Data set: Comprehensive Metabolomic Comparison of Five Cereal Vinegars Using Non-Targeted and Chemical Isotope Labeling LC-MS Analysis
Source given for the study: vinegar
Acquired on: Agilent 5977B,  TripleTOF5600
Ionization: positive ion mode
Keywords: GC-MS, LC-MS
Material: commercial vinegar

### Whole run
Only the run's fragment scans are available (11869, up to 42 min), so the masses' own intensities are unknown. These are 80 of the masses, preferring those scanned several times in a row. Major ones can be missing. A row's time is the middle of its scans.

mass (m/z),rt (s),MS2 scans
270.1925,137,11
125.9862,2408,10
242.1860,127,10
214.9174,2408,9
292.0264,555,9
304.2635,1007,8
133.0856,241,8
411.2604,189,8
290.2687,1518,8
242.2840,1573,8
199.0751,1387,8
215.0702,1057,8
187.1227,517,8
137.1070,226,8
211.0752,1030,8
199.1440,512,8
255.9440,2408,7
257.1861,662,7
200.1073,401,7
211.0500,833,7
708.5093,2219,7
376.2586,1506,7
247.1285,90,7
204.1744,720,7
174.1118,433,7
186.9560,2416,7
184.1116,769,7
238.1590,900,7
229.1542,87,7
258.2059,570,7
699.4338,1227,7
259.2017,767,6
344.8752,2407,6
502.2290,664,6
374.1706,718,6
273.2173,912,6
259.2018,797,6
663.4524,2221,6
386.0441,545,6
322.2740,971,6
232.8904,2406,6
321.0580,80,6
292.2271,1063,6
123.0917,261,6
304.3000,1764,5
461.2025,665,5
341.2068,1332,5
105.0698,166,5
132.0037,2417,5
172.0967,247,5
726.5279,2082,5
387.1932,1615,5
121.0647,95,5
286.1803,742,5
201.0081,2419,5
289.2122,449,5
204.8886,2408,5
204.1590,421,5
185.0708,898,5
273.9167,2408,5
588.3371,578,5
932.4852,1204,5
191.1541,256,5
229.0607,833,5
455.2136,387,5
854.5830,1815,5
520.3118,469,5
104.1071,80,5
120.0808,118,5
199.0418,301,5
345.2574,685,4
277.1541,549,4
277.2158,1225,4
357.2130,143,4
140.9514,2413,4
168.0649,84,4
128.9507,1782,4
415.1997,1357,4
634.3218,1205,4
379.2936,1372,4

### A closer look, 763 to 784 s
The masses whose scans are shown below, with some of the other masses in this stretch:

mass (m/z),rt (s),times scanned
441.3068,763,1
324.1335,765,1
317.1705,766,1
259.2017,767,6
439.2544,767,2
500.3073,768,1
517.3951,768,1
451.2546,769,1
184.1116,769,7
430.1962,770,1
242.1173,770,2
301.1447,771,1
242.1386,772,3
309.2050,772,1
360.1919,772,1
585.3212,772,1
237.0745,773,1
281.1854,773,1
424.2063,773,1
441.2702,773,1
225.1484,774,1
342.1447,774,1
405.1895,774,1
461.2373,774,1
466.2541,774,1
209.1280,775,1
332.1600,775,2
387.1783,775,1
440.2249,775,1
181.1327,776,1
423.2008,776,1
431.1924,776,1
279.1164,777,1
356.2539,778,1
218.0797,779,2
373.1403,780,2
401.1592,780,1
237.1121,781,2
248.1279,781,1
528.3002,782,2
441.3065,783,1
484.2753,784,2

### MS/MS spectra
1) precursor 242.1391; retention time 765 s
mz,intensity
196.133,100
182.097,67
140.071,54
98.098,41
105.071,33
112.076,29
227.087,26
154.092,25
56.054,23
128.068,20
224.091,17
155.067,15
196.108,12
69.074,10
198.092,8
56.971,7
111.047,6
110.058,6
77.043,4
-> Best ion formula, uncertain: C12H20NO4+.

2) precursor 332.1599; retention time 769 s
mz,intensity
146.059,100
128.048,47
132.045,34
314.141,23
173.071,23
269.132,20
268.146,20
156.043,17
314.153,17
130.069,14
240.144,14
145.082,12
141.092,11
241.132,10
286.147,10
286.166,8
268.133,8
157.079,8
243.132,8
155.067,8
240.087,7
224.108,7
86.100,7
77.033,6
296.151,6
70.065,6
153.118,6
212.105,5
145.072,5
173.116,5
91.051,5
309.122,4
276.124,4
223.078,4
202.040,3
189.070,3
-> Ion C17H22N3O4+, likely [M+H]+ of C17H21N3O4; structure open.
Peaks:
70.065: C4H8N+
91.051: C2H7N2O2+
132.045: C8H6NO+
141.092: C8H13O2+ (C9H9N3O2 lost)
146.059: C9H8NO+ (C8H14N2O3 lost)
173.071: C10H9N2O+ (C7H13NO3 lost)
224.108: C15H14NO+ (C2H8N2O3 lost)
268.146: C16H18N3O+ (CH2O2 + H2O lost)
276.124: C15H18NO4+ (C2H4N2 lost)
314.153: C17H20N3O3+ (H2O lost)

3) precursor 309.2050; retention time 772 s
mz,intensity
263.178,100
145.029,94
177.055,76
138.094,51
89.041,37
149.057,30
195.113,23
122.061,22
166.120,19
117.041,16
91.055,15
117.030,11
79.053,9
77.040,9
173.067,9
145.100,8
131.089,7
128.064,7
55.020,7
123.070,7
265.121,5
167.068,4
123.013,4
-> Best ion formula, uncertain: C18H29O4+. This spectrum alone may not be enough to confirm it.

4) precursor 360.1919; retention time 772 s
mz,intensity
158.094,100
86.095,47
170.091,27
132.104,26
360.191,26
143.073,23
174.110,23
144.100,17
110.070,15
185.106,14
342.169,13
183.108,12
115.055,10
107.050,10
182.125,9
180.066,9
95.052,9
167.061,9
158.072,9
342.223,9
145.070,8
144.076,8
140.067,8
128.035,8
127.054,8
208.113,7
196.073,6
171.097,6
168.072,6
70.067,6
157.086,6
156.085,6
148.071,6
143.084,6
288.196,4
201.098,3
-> Ion C19H26N3O4+, likely [M+H]+ of C19H25N3O4; structure open. This scan alone may not settle the call.
Ranked candidates for C19H25N3O4 [M+H]+:
CCOC(=O)C(NC(=O)C1Cc2c([nH]c3ccccc23)C(C)N1)C(C)O (in silico), p=0.15
something else, p=0.85
Peaks:
107.050: C7H7O+
115.055: C9H7+
127.054: C10H7+
128.035: C5H6NO3+
148.071: C4H10N3O3+
157.086: C8H13O3+
158.072: C9H8N3+
167.061: C11H7N2+ (C8H19NO4 lost)
170.091: C7H12N3O2+ (C12H14O2 lost)
180.066: C9H10NO3+ (C10H16N2O lost)
185.106: C12H13N2+ (C7H13NO4 lost)
208.113: C15H14N+ (C4H12N2O4 lost)
360.191: C19H26N3O4+ precursor

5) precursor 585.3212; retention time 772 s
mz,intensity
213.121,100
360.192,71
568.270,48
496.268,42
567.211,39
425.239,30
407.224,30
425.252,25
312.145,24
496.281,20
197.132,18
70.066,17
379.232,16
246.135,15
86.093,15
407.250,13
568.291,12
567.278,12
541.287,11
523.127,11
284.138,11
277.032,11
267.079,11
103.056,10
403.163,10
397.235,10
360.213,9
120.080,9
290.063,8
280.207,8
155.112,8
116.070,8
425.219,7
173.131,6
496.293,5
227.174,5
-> Low-mass fragments fit 116.070 C5H10NO2+, 70.066 C4H8N+. Formula: undetermined. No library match.

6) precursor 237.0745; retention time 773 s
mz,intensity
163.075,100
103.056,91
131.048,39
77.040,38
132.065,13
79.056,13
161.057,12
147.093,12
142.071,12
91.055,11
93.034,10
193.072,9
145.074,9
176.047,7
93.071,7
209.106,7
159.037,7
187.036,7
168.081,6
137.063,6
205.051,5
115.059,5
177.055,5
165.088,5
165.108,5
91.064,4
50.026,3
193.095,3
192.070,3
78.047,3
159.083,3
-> Best ion formula, uncertain: C12H13O5+.
Peaks:
91.055: C7H7+ (C5H6O5 lost)
93.034: C6H5O+ (C6H8O4 lost)
93.071: C7H9+ (C5H4O5 lost)
103.056: C8H7+ (C4H6O5 lost)
163.075: C10H11O2+ (C2H2O3 lost)
177.055: C10H9O3+ (C2H4O2 lost)

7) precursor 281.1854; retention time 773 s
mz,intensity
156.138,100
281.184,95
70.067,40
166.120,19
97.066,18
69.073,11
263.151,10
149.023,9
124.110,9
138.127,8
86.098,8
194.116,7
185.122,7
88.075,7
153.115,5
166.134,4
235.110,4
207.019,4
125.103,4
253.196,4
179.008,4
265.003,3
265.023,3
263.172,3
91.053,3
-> Ion C15H25N2O3+, likely [M+H]+ of C15H24N2O3; structure open. Class: Carboxylic acids and derivatives.
Peaks:
86.098: C5H12N+ (C10H13NO3 lost)
88.075: C4H10NO+ (C11H15NO2 lost)
97.066: C6H9O+ (C9H16N2O2 lost)
138.127: C9H16N+ (C6H9NO3 lost)
149.023: C8H5O3+
156.138: C9H18NO+ (C6H7NO2 lost)
194.116: C11H16NO2+ (C4H9NO lost)
281.184: C15H25N2O3+ precursor

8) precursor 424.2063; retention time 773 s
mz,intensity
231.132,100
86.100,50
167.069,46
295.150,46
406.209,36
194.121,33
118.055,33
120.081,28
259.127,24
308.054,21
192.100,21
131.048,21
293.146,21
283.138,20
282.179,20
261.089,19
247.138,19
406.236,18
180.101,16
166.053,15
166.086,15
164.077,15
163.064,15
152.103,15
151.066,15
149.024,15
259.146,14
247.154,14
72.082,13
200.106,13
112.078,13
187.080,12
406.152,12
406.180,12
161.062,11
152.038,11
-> Low-mass fragments fit 120.081 C8H10N+, 72.082 C4H10N+. Formula: undetermined. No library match.

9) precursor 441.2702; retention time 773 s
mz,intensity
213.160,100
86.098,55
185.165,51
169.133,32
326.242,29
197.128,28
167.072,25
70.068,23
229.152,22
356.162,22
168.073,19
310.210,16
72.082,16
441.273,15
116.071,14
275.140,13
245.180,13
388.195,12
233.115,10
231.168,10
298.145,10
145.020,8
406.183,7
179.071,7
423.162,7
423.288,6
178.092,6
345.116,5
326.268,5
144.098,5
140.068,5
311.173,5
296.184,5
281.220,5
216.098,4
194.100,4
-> Low-mass fragments fit 116.071 C5H10NO2+, 86.098 C5H12N+, 72.082 C4H10N+. Formula: undetermined. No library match.

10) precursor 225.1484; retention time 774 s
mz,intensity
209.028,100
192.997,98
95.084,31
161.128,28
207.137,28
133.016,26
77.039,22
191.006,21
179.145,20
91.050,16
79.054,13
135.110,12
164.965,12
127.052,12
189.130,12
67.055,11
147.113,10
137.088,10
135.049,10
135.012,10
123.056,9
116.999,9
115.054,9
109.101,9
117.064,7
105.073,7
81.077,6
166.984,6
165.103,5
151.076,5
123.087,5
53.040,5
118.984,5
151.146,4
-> Best ion formula, uncertain: C13H21O3+. Much of the strong signal is not assigned to this ion.

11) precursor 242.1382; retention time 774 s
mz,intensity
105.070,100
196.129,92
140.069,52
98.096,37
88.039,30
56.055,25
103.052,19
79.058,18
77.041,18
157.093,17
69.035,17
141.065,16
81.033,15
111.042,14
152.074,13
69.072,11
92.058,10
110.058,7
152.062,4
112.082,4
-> Best ion formula, uncertain: C12H20NO4+. This scan alone may not settle the call.

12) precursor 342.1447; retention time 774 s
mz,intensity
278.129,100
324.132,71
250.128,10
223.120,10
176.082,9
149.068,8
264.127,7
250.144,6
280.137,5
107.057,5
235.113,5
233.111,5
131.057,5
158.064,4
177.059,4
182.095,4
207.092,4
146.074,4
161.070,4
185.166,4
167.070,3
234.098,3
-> Best ion formula, uncertain: C18H20N3O4+.
Peaks:
176.082: C9H10N3O+ (C9H10O3 lost)
235.113: C17H15O+ (CH5N3O3 lost)
278.129: C17H16N3O+ (CH2O2 + H2O lost)
324.132: C18H18N3O3+ (H2O lost)

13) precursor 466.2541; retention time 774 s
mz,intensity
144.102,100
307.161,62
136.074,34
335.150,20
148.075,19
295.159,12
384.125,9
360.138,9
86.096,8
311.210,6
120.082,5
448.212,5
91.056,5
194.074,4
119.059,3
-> Low-mass fragments fit 120.082 C8H10N+, 86.096 C5H12N+. Formula: undetermined. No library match.

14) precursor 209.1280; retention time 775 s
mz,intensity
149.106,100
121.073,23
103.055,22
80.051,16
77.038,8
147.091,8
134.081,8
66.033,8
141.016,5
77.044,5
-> Best ion formula, uncertain: C11H17N2O2+.
Peaks:
66.033: C4H4N+ (C7H13NO2 lost)
77.038: C6H5+ (C5H12N2O2 lost)
80.051: C5H6N+ (C6H11NO2 lost)
103.055: C8H7+ (C3H10N2O2 lost)
147.091: C9H11N2+ (C2H6O2 lost)
149.106: C9H13N2+ (C2H4O2 lost)

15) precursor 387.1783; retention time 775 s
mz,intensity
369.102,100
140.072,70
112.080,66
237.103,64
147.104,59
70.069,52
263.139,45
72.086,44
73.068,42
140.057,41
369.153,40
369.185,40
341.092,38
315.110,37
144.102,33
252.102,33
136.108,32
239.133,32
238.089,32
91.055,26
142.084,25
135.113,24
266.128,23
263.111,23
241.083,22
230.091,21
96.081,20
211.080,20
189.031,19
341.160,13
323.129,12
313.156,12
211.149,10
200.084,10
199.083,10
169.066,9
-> Precursor loses C6H8O6 to 211.149. Low-mass fragments fit 96.081 C6H10N+, 91.055 C7H7+. Formula: undetermined. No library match.

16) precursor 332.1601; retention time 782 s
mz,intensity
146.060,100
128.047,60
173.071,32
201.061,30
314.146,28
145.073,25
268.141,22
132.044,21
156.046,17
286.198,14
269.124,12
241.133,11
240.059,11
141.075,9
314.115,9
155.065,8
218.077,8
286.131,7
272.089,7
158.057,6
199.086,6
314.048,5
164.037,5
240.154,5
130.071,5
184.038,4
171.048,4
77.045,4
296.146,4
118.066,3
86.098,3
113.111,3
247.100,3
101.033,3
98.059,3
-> Ion C17H22N3O4+, likely [M+H]+ of C17H21N3O4; structure open.
Peaks:
132.044: C8H6NO+
146.060: C9H8NO+ (C8H14N2O3 lost)
158.057: C5H8N3O3+ (C12H14O lost)
173.071: C10H9N2O+ (C7H13NO3 lost)
199.086: C12H11N2O+ (C5H11NO3 lost)
241.133: C15H17N2O+ (C2H5NO3 lost)

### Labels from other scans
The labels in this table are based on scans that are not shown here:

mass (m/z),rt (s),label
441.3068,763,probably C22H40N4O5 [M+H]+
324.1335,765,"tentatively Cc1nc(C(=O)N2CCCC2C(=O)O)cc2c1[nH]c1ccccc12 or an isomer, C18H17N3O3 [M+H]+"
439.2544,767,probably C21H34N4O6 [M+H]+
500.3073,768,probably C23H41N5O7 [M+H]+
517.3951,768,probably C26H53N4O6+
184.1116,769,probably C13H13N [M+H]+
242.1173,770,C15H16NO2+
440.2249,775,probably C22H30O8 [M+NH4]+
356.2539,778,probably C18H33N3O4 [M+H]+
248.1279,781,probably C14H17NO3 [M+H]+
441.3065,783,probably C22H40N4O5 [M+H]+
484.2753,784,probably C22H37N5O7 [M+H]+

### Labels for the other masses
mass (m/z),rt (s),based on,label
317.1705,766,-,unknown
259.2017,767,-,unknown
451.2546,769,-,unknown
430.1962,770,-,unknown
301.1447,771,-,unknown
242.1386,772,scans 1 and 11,tentatively C12H20NO4+
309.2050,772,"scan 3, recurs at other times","tentatively C18H29O4+ (perhaps background, or a peak's tail)"
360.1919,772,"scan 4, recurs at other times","probably C19H25N3O4 [M+H]+ (perhaps background, or a peak's tail)"
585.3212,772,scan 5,unknown
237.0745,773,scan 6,tentatively C12H13O5+
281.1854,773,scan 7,probably C15H24N2O3 [M+H]+
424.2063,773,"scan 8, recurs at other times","unknown (perhaps background, or a peak's tail)"
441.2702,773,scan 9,unknown
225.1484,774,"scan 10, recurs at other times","tentatively C13H21O3+ (the spectrum may be mixed) (perhaps background, or a peak's tail)"
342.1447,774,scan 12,tentatively C18H20N3O4+
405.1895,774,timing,probably [M+H-H2O]+ of the molecule that gives 440.2249 (C22H30O8)
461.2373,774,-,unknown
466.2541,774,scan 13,unknown
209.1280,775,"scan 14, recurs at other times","tentatively C11H17N2O2+ (perhaps background, or a peak's tail)"
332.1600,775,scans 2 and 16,probably C17H21N3O4 [M+H]+
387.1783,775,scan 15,unknown
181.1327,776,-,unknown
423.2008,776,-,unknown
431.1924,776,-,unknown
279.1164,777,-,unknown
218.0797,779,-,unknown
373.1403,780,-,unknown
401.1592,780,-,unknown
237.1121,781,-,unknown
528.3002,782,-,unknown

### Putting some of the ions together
- At 775 s, 2 masses probably come from one molecule, C22H30O8: 440.2249 [M+NH4]+ and 405.1895 [M+H-H2O]+.